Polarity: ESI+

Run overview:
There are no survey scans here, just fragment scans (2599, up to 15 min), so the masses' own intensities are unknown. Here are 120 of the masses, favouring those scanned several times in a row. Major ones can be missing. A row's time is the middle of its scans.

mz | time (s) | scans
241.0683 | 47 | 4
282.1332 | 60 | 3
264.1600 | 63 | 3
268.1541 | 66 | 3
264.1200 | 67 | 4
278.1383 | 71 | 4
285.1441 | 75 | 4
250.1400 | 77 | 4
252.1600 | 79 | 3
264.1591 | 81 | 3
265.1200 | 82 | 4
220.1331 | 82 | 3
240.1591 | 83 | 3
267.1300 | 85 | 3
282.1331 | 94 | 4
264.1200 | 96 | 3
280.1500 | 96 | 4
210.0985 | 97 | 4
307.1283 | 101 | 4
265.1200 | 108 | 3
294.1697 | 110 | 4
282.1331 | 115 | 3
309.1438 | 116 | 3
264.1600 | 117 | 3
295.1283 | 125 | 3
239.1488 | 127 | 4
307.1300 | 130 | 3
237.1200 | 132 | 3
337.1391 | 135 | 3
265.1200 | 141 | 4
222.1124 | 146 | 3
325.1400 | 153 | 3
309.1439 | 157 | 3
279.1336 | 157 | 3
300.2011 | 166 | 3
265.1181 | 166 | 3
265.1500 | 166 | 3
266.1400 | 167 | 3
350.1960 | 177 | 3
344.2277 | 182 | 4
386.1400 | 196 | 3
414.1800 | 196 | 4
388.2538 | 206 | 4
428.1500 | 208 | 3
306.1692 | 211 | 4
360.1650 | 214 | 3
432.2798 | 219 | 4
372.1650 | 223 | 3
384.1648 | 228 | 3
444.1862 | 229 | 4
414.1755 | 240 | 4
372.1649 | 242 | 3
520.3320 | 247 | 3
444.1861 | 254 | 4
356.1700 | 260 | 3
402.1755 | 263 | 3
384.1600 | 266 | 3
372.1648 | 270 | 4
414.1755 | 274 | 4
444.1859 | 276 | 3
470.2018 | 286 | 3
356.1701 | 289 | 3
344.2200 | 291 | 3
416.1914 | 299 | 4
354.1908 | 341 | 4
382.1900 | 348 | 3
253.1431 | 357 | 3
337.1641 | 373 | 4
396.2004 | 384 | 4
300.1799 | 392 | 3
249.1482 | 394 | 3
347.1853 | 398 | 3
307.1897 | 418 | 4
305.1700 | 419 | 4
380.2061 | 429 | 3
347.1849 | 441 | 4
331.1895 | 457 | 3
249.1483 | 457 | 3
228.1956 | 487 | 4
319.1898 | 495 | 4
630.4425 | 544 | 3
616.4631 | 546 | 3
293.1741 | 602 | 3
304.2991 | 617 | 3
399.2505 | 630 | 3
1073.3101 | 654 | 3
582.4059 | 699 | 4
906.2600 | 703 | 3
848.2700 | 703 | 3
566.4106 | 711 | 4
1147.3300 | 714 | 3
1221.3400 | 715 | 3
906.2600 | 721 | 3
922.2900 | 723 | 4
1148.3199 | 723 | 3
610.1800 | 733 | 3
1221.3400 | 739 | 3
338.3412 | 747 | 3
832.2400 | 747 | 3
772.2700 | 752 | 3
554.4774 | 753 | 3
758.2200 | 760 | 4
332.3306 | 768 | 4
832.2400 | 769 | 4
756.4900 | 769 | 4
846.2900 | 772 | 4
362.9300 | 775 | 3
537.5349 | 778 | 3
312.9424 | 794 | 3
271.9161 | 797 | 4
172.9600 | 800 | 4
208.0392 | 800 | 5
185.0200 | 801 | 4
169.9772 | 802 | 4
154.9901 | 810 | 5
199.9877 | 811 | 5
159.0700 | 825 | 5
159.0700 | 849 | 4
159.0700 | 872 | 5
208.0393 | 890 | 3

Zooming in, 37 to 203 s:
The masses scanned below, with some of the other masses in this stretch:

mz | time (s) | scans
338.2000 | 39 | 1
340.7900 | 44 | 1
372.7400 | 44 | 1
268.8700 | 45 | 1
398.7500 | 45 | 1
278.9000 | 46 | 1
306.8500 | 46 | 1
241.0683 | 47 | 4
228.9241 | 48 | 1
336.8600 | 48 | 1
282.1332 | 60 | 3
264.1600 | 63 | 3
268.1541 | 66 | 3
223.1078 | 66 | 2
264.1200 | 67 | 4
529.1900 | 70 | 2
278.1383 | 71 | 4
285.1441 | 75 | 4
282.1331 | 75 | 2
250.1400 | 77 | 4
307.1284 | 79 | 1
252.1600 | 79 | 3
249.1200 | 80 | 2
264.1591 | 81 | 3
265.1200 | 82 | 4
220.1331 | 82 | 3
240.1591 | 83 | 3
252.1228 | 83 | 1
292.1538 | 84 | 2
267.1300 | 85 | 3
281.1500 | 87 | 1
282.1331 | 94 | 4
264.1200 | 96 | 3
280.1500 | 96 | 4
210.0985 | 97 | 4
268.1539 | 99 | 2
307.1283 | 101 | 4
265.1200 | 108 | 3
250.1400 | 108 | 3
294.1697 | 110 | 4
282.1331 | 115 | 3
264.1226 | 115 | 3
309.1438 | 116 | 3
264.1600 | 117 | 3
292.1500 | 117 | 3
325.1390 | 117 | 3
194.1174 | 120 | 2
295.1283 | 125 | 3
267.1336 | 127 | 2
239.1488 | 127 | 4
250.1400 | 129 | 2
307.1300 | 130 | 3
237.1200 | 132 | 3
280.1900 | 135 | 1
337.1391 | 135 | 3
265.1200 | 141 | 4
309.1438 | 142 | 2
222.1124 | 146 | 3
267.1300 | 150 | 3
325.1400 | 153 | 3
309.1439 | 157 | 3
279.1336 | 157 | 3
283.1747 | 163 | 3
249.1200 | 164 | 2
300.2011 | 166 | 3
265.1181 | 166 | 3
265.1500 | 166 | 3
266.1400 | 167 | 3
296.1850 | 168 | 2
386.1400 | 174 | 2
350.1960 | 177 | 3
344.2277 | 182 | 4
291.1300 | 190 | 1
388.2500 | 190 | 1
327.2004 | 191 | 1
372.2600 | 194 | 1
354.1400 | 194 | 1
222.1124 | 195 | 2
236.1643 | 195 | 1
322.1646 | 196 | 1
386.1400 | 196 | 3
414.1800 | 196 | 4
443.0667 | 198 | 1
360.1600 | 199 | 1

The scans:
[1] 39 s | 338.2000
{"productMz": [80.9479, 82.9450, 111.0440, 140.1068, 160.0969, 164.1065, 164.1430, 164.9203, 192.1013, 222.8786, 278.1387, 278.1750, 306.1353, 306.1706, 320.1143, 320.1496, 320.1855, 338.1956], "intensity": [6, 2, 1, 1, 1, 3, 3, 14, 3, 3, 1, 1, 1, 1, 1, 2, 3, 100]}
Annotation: By mass alone: 164.1430 C11H18N+, 164.1065 C10H14NO+, 160.0969 C7H14NO3+, 140.1068 C8H14NO+, 111.0440 C6H7O2+. No confident formula. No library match.

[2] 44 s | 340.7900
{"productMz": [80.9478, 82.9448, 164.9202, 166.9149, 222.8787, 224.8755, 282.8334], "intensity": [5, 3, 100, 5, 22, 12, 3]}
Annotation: Reads as inorganic or metal-containing ion. (p = 0.80)

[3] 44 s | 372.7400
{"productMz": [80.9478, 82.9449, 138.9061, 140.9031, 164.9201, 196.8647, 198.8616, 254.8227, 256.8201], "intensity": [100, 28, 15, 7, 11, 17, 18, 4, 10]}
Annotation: Reads as inorganic or metal-containing ion. (p = 0.80)

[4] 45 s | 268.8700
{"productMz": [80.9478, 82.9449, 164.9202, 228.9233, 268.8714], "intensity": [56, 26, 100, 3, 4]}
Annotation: Reads as inorganic or metal-containing ion. (p = 0.80)

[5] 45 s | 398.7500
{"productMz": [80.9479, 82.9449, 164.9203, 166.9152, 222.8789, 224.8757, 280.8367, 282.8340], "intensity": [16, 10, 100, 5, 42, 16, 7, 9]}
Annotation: Reads as inorganic or metal-containing ion. (p = 0.80)

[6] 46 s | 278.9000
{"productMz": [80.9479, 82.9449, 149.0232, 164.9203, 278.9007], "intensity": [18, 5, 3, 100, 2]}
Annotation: Reads as inorganic or metal-containing ion. (p = 0.80)

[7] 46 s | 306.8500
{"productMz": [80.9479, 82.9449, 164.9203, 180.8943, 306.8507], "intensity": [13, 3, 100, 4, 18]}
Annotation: Reads as inorganic or metal-containing ion. (p = 0.80)

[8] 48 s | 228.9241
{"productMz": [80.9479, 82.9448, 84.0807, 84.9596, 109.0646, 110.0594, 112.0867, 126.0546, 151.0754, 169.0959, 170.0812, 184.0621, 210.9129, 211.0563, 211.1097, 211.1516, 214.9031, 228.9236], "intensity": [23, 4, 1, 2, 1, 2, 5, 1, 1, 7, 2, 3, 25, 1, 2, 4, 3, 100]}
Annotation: Reads as inorganic or metal-containing ion. This scan alone may not settle the call. (p = 0.78)

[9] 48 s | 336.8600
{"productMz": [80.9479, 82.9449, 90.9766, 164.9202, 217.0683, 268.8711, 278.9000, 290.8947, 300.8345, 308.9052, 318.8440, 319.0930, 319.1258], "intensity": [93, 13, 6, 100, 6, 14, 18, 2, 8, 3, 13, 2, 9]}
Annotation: Reads as inorganic or metal-containing ion. (p = 0.80)

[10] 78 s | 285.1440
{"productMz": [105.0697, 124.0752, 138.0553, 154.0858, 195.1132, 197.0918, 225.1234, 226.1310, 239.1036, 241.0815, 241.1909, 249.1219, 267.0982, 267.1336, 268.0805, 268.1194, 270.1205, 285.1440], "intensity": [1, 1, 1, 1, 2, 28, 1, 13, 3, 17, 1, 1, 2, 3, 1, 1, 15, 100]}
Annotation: [M+H]+ of C13H20N2O5: Palythene, CC=CNC1=C(OC)C(=NCC(=O)O)CC(O)(CO)C1. (p = 0.98). Class: Carboxylic acids and derivatives.
Peaks: 285.1440 = C13H21N2O5+ precursor; 270.1205 = C12H18N2O5+•; 267.1336 = C13H19N2O4+; 249.1219 = C13H17N2O3+; 241.0815 = C10H13N2O5+; 226.1310 = C11H18N2O3+•; 197.0918 = C9H13N2O3+; 195.1132 = C10H15N2O2+; 138.0553 = C7H8NO2+
Chance of each structure for C13H20N2O5 [M+H]+: Palythene, CC=CNC1=C(OC)C(=NCC(=O)O)CC(O)(CO)C1 0.98; something else 0.02

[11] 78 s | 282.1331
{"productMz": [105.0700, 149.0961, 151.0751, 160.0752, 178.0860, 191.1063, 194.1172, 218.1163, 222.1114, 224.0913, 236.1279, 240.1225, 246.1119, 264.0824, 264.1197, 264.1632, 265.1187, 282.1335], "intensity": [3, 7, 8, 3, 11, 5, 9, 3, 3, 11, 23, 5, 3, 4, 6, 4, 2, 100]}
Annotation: Ion C14H20NO5+, likely [M+H]+ of C14H19NO5; structure open. (p = 0.93). Class: Carboxylic acids and derivatives.
Peaks: 282.1335 = C14H20NO5+ precursor; 246.1119 = C14H16NO3+; 240.1225 = C12H18NO4+; 236.1279 = C13H18NO3+; 224.0913 = C11H14NO4+; 222.1114 = C12H16NO3+; 218.1163 = C13H16NO2+; 194.1172 = C11H16NO2+; 191.1063 = C12H15O2+; 178.0860 = C10H12NO2+; 160.0752 = C10H10NO+; 151.0751 = C9H11O2+; 149.0961 = C10H13O+; 105.0700 = C8H9+
Chance of each structure for C14H19NO5 [M+H]+: CC(=O)C=CC=C(C)C1CNC(C(=O)O)C1CC(=O)O (in silico) 0.22; something else 0.78

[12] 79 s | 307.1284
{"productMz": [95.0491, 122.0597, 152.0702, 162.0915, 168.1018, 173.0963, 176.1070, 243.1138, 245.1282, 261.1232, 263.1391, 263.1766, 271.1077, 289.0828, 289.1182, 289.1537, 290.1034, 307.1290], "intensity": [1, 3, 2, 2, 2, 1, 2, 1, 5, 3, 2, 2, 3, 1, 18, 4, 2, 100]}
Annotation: The ion is C15H19N2O5+. (p = 1.00).
Peaks: 307.1290 = C15H19N2O5+ precursor; 289.1182 = C15H17N2O4+; 271.1077 = C15H15N2O3+; 263.1391 = C14H19N2O3+; 261.1232 = C14H17N2O3+; 245.1282 = C14H17N2O2+; 176.1070 = C11H14NO+; 173.0963 = C12H13O+; 168.1018 = C9H14NO2+; 162.0915 = C10H12NO+; 152.0702 = C8H10NO2+; 122.0597 = C7H8NO+; 95.0491 = C6H7O+

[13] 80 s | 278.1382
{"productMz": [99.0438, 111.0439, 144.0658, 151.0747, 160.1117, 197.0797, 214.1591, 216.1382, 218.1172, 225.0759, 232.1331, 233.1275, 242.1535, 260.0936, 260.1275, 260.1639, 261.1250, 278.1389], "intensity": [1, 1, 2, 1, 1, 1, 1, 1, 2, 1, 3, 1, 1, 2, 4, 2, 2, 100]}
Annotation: Best ion formula, uncertain: C15H20NO4+. (p = 0.79).
Peaks: 278.1389 = C15H20NO4+ precursor; 260.1275 = C15H18NO3+; 232.1331 = C14H18NO2+; 218.1172 = C13H16NO2+; 216.1382 = C14H18NO+; 197.0797 = C10H13O4+; 160.1117 = C11H14N+; 151.0747 = C9H11O2+; 144.0658 = C6H10NO3+; 111.0439 = C6H7O2+; 99.0438 = C5H7O2+

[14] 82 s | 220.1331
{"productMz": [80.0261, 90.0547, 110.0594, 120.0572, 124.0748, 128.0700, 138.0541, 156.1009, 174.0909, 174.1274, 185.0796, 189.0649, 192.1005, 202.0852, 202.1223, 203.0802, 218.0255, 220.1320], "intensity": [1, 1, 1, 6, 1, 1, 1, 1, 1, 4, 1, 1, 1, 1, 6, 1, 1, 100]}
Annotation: The ion is C13H18NO2+. (p = 1.00).
Peaks: 220.1320 = C13H18NO2+ precursor; 202.1223 = C13H16NO+; 174.1274 = C12H16N+; 174.0909 = C11H12NO+; 156.1009 = C8H14NO2+; 138.0541 = C7H8NO2+; 128.0700 = C6H10NO2+; 124.0748 = C7H10NO+; 120.0572 = C8H8O+•; 110.0594 = C6H8NO+; 90.0547 = C3H8NO2+; 80.0261 = C5H4O+•

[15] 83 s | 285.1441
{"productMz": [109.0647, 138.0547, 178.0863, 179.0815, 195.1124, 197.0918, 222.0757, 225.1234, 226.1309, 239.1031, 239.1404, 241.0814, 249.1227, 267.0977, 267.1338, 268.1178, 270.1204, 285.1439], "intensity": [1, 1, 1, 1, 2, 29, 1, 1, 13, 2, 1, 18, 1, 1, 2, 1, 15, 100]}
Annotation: C13H20N2O5, seen as [M+H]+. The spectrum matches Palythene, CC=CNC1=C(OC)C(=NCC(=O)O)CC(O)(CO)C1 (MSI level 2). The spectrum does not separate it from CCC=NC1=C(OC)C(=NCC(=O)O)CC(O)(CO)C1.
Peaks: 285.1439 = C13H21N2O5+ precursor; 270.1204 = C12H18N2O5+•; 267.1338 = C13H19N2O4+; 241.0814 = C10H13N2O5+; 239.1031 = C11H15N2O4+; 226.1309 = C11H18N2O3+•; 197.0918 = C9H13N2O3+; 195.1124 = C10H15N2O2+; 179.0815 = C9H11N2O2+; 178.0863 = C10H12NO2+; 138.0547 = C7H8NO2+

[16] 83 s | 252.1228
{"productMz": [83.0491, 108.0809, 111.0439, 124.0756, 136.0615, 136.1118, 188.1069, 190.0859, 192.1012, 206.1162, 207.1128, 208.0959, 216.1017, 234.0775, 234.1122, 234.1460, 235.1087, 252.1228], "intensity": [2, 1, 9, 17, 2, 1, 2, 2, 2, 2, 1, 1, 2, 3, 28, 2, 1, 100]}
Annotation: The ion is C13H18NO4+. (p = 1.00).
Peaks: 252.1228 = C13H18NO4+ precursor; 234.1122 = C13H16NO3+; 216.1017 = C13H14NO2+; 208.0959 = C11H14NO3+; 206.1162 = C12H16NO2+; 192.1012 = C11H14NO2+; 190.0859 = C11H12NO2+; 188.1069 = C12H14NO+; 124.0756 = C7H10NO+; 111.0439 = C6H7O2+; 108.0809 = C7H10N+; 83.0491 = C5H7O+

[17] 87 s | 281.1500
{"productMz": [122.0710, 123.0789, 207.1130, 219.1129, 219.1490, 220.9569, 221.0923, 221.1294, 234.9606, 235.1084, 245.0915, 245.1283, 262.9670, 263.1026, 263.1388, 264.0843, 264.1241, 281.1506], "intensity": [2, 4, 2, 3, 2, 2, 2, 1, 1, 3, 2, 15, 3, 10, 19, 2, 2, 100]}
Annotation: The ion is C14H21N2O4+. (p = 0.95).
Peaks: 281.1506 = C14H21N2O4+ precursor; 263.1388 = C14H19N2O3+; 245.1283 = C14H17N2O2+; 221.0923 = C11H13N2O3+; 219.1490 = C13H19N2O+; 219.1129 = C12H15N2O2+; 207.1130 = C11H15N2O2+

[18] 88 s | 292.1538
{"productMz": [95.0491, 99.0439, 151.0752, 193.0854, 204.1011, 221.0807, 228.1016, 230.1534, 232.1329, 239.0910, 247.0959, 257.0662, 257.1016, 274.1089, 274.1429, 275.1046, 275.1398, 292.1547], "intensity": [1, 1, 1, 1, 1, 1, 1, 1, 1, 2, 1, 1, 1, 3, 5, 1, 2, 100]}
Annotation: The ion is C16H22NO4+. (p = 0.97).
Peaks: 292.1547 = C16H22NO4+ precursor; 274.1429 = C16H20NO3+; 247.0959 = C14H15O4+; 232.1329 = C14H18NO2+; 230.1534 = C15H20NO+; 228.1016 = C14H14NO2+; 221.0807 = C12H13O4+; 204.1011 = C12H14NO2+; 193.0854 = C11H13O3+; 151.0752 = C9H11O2+; 99.0439 = C5H7O2+; 95.0491 = C6H7O+

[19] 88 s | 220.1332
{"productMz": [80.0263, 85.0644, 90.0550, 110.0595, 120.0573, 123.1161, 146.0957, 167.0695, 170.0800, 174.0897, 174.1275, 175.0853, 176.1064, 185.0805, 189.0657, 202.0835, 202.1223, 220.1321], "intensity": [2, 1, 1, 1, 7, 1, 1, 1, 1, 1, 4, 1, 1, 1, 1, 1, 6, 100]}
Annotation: The ion is C13H18NO2+. (p = 1.00).
Peaks: 220.1321 = C13H18NO2+ precursor; 202.1223 = C13H16NO+; 176.1064 = C11H14NO+; 174.1275 = C12H16N+; 146.0957 = C10H12N+; 123.1161 = C9H15+; 120.0573 = C8H8O+•; 110.0595 = C6H8NO+; 90.0550 = C3H8NO2+; 85.0644 = C5H9O+; 80.0263 = C5H4O+•

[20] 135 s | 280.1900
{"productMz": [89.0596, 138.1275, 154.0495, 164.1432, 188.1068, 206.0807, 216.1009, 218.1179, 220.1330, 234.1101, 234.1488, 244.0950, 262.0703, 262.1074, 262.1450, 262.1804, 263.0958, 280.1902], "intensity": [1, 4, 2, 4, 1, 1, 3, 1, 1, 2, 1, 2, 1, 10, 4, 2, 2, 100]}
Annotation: Best ion formula, uncertain: C16H26NO3+. This scan alone may not settle the call.

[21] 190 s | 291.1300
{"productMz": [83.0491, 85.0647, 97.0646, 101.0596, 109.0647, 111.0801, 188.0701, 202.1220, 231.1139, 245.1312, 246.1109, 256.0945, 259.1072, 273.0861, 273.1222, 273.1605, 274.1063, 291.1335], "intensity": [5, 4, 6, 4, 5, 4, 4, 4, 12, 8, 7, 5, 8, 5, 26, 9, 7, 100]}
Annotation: By mass alone: 111.0801 C7H11O+, 109.0647 C7H9O+, 101.0596 C5H9O2+, 97.0646 C6H9O+, 85.0647 C5H9O+, 83.0491 C5H7O+. No confident formula. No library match.

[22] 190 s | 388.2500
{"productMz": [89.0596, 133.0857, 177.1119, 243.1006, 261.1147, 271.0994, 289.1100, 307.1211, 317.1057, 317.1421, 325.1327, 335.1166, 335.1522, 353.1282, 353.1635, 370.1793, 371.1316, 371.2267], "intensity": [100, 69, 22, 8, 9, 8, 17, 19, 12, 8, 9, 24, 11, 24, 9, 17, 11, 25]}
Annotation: By mass alone: 133.0857 C6H13O3+, 89.0596 C4H9O2+. Often a marker: 133.0857 (polyethylene glycol unit), 89.0596 (polyethylene glycol unit); isomers are possible. Tentative formulas, best first: C20H38NO4S+, score 0.24. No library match.

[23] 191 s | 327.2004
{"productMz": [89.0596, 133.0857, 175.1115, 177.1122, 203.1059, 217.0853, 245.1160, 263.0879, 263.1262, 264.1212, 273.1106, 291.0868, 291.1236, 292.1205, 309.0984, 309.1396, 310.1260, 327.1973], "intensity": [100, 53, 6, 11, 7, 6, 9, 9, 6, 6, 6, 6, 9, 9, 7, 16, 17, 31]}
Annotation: Tentatively heptaethylene glycol, OCCOCCOCCOCCOCCOCCOCCO or a related isomer (C14H30O8, [M+H]+). (p = 0.68).
Peaks: 327.1973 = C14H31O8+ precursor; 177.1122 = C8H17O4+; 175.1115 = C12H15O+; 133.0857 = C6H13O3+; 89.0596 = C4H9O2+
Chance of each structure for C14H30O8 [M+H]+: heptaethylene glycol, OCCOCCOCCOCCOCCOCCOCCO 0.14; something else 0.86

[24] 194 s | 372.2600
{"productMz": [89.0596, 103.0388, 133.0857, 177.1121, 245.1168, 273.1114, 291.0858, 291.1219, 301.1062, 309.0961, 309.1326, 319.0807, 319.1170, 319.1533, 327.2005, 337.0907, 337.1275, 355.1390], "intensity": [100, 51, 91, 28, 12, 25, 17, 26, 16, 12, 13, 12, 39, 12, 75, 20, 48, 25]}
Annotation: Ion C16H38NO8+, likely [M+NH4]+ of C16H34O8; structure open. This scan alone may not settle the call. (p = 0.83).
Peaks: 327.2005 = C14H31O8+; 177.1121 = C8H17O4+; 133.0857 = C6H13O3+; 103.0388 = C4H7O3+; 89.0596 = C4H9O2+

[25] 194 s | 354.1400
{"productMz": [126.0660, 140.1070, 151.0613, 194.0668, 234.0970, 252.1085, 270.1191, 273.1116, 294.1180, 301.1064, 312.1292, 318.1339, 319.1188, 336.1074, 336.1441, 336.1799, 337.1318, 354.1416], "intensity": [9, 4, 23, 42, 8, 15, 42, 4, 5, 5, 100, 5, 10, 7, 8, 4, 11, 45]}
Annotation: Best ion formula, uncertain: C14H20N5O6+. (p = 0.53).
Peaks: 354.1416 = C14H20N5O6+ precursor; 312.1292 = C12H18N5O5+; 294.1180 = C12H16N5O4+; 270.1191 = C10H16N5O4+; 252.1085 = C10H14N5O3+; 234.0970 = C9H16NO6+; 194.0668 = C7H8N5O2+; 151.0613 = C6H7N4O+; 140.1070 = C8H14NO+; 126.0660 = C5H8N3O+

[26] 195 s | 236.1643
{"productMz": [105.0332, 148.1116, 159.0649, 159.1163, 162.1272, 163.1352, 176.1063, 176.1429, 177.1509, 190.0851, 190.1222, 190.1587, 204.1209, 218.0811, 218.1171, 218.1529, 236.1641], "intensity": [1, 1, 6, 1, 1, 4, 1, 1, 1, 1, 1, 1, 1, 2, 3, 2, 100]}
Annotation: Best ion formula, uncertain: C14H22NO2+. (p = 0.80).
Peaks: 236.1641 = C14H22NO2+ precursor; 218.1529 = C14H20NO+; 190.1587 = C13H20N+; 190.1222 = C12H16NO+; 177.1509 = C12H19N+•; 176.1429 = C12H18N+; 176.1063 = C11H14NO+; 163.1352 = C11H17N+•; 162.1272 = C11H16N+; 159.1163 = C12H15+; 148.1116 = C10H14N+; 105.0332 = C7H5O+

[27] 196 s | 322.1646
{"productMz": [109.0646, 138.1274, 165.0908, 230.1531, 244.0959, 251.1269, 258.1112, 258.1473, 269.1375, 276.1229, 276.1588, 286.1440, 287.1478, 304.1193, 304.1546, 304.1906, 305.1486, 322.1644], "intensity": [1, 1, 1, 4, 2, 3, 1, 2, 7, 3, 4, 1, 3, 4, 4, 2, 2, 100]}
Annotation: Ion C17H24NO5+, likely [M+H]+ of C17H23NO5; structure open. (p = 0.89).
Peaks: 322.1644 = C17H24NO5+ precursor; 304.1546 = C17H22NO4+; 286.1440 = C17H20NO3+; 276.1588 = C16H22NO3+; 276.1229 = C15H18NO4+; 269.1375 = C14H21O5+; 258.1112 = C15H16NO3+; 251.1269 = C14H19O4+; 244.0959 = C14H14NO3+; 230.1531 = C15H20NO+; 165.0908 = C10H13O2+; 138.1274 = C9H16N+; 109.0646 = C7H9O+

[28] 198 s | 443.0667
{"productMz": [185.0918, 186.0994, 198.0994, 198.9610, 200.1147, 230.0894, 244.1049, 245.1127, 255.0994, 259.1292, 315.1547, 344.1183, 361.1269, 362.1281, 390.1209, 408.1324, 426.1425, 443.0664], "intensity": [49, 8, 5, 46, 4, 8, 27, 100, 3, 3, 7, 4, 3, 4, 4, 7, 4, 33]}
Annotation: Tentative formulas, best first: C18H20ClN2O7S+, score 0.19. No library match.

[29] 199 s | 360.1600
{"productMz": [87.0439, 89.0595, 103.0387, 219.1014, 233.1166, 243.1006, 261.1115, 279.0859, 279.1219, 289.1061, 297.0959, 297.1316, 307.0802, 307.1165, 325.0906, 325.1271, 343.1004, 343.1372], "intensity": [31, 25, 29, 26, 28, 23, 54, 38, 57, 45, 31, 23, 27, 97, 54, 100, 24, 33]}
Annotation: By mass alone: 103.0387 C4H7O3+, 89.0595 C4H9O2+, 87.0439 C4H7O2+. Often a marker: 89.0595 (polyethylene glycol unit); isomers are possible. No confident formula. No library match.

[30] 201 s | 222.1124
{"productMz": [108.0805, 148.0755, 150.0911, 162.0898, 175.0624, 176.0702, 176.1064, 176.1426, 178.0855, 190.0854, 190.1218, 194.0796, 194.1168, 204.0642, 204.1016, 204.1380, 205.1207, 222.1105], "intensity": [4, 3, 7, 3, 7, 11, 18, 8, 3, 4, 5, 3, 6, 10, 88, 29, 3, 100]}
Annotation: Neutral losses: H2O to 204.1016, CH2O2 to 176.1064, C2H6O to 176.0702. By mass alone: 150.0911 C9H12NO+. No confident formula. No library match.

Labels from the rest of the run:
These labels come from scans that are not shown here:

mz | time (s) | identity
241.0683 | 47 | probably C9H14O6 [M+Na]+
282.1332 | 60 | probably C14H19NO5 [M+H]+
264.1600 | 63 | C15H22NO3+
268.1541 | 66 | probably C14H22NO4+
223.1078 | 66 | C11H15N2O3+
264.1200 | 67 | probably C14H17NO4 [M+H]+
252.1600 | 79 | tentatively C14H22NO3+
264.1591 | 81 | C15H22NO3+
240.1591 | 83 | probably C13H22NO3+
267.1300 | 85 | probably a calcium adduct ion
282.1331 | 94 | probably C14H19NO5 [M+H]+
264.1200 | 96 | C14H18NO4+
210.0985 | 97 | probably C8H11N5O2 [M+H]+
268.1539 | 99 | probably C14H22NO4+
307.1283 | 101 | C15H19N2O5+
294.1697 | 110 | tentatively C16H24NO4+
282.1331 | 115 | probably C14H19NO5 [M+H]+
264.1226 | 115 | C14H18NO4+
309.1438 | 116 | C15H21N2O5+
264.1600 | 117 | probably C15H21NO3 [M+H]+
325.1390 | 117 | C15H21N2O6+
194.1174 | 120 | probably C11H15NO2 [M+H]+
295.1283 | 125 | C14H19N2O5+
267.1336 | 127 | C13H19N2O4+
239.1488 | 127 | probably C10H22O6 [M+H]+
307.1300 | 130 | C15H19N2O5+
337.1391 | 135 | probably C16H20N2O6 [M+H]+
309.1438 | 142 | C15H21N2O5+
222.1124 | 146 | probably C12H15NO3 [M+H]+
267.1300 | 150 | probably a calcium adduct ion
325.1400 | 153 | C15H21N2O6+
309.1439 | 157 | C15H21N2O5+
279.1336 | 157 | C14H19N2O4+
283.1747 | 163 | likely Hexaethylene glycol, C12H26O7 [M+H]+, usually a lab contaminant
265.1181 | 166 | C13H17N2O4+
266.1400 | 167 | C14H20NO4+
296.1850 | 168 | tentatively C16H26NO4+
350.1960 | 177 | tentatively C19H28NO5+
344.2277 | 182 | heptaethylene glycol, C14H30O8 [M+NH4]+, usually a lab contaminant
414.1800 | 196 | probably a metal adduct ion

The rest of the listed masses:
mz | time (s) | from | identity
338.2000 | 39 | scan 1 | no label
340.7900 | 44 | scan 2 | probably an inorganic or metal-containing ion
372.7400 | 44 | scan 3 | probably an inorganic or metal-containing ion
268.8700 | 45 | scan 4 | probably an inorganic or metal-containing ion
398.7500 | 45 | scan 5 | probably an inorganic or metal-containing ion
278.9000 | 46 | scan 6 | probably an inorganic or metal-containing ion
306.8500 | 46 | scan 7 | probably an inorganic or metal-containing ion
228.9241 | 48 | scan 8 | probably an inorganic or metal-containing ion
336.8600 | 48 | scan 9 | probably an inorganic or metal-containing ion
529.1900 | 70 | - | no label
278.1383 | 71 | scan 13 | tentatively C15H20NO4+
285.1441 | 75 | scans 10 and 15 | Palythene, C13H20N2O5 [M+H]+
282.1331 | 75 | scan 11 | probably C14H19NO5 [M+H]+
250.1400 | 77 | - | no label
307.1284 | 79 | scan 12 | C15H19N2O5+
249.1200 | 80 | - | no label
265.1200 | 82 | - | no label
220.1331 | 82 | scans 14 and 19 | C13H18NO2+
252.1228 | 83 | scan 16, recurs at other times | C13H18NO4+ (perhaps background, or a peak's tail)
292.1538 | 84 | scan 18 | C16H22NO4+
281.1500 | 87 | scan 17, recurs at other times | C14H21N2O4+ (perhaps background, or a peak's tail)
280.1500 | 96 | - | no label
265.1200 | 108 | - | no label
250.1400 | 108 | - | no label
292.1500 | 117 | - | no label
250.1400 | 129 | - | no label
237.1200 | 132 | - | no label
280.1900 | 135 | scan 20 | tentatively C16H26NO3+
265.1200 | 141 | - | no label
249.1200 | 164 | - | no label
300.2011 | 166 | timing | probably [M+NH4]+ of the molecule that gives 283.1747 (likely Hexaethylene glycol), usually a lab contaminant
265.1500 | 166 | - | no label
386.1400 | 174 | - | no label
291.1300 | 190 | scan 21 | no label
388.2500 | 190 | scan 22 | no label
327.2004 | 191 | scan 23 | tentatively heptaethylene glycol or an isomer, C14H30O8 [M+H]+, usually a lab contaminant
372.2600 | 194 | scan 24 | probably C16H34O8 [M+NH4]+
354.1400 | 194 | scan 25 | tentatively C14H20N5O6+
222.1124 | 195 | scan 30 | no label
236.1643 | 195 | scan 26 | tentatively C14H22NO2+
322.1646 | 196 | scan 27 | probably C17H23NO5 [M+H]+
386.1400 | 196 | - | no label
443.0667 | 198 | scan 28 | no label
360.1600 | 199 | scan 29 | no label

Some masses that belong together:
- At 163 s, 2 masses probably come from one molecule, likely Hexaethylene glycol (C12H26O7), usually a lab contaminant: 283.1747 [M+H]+ and 300.2011 [M+NH4]+.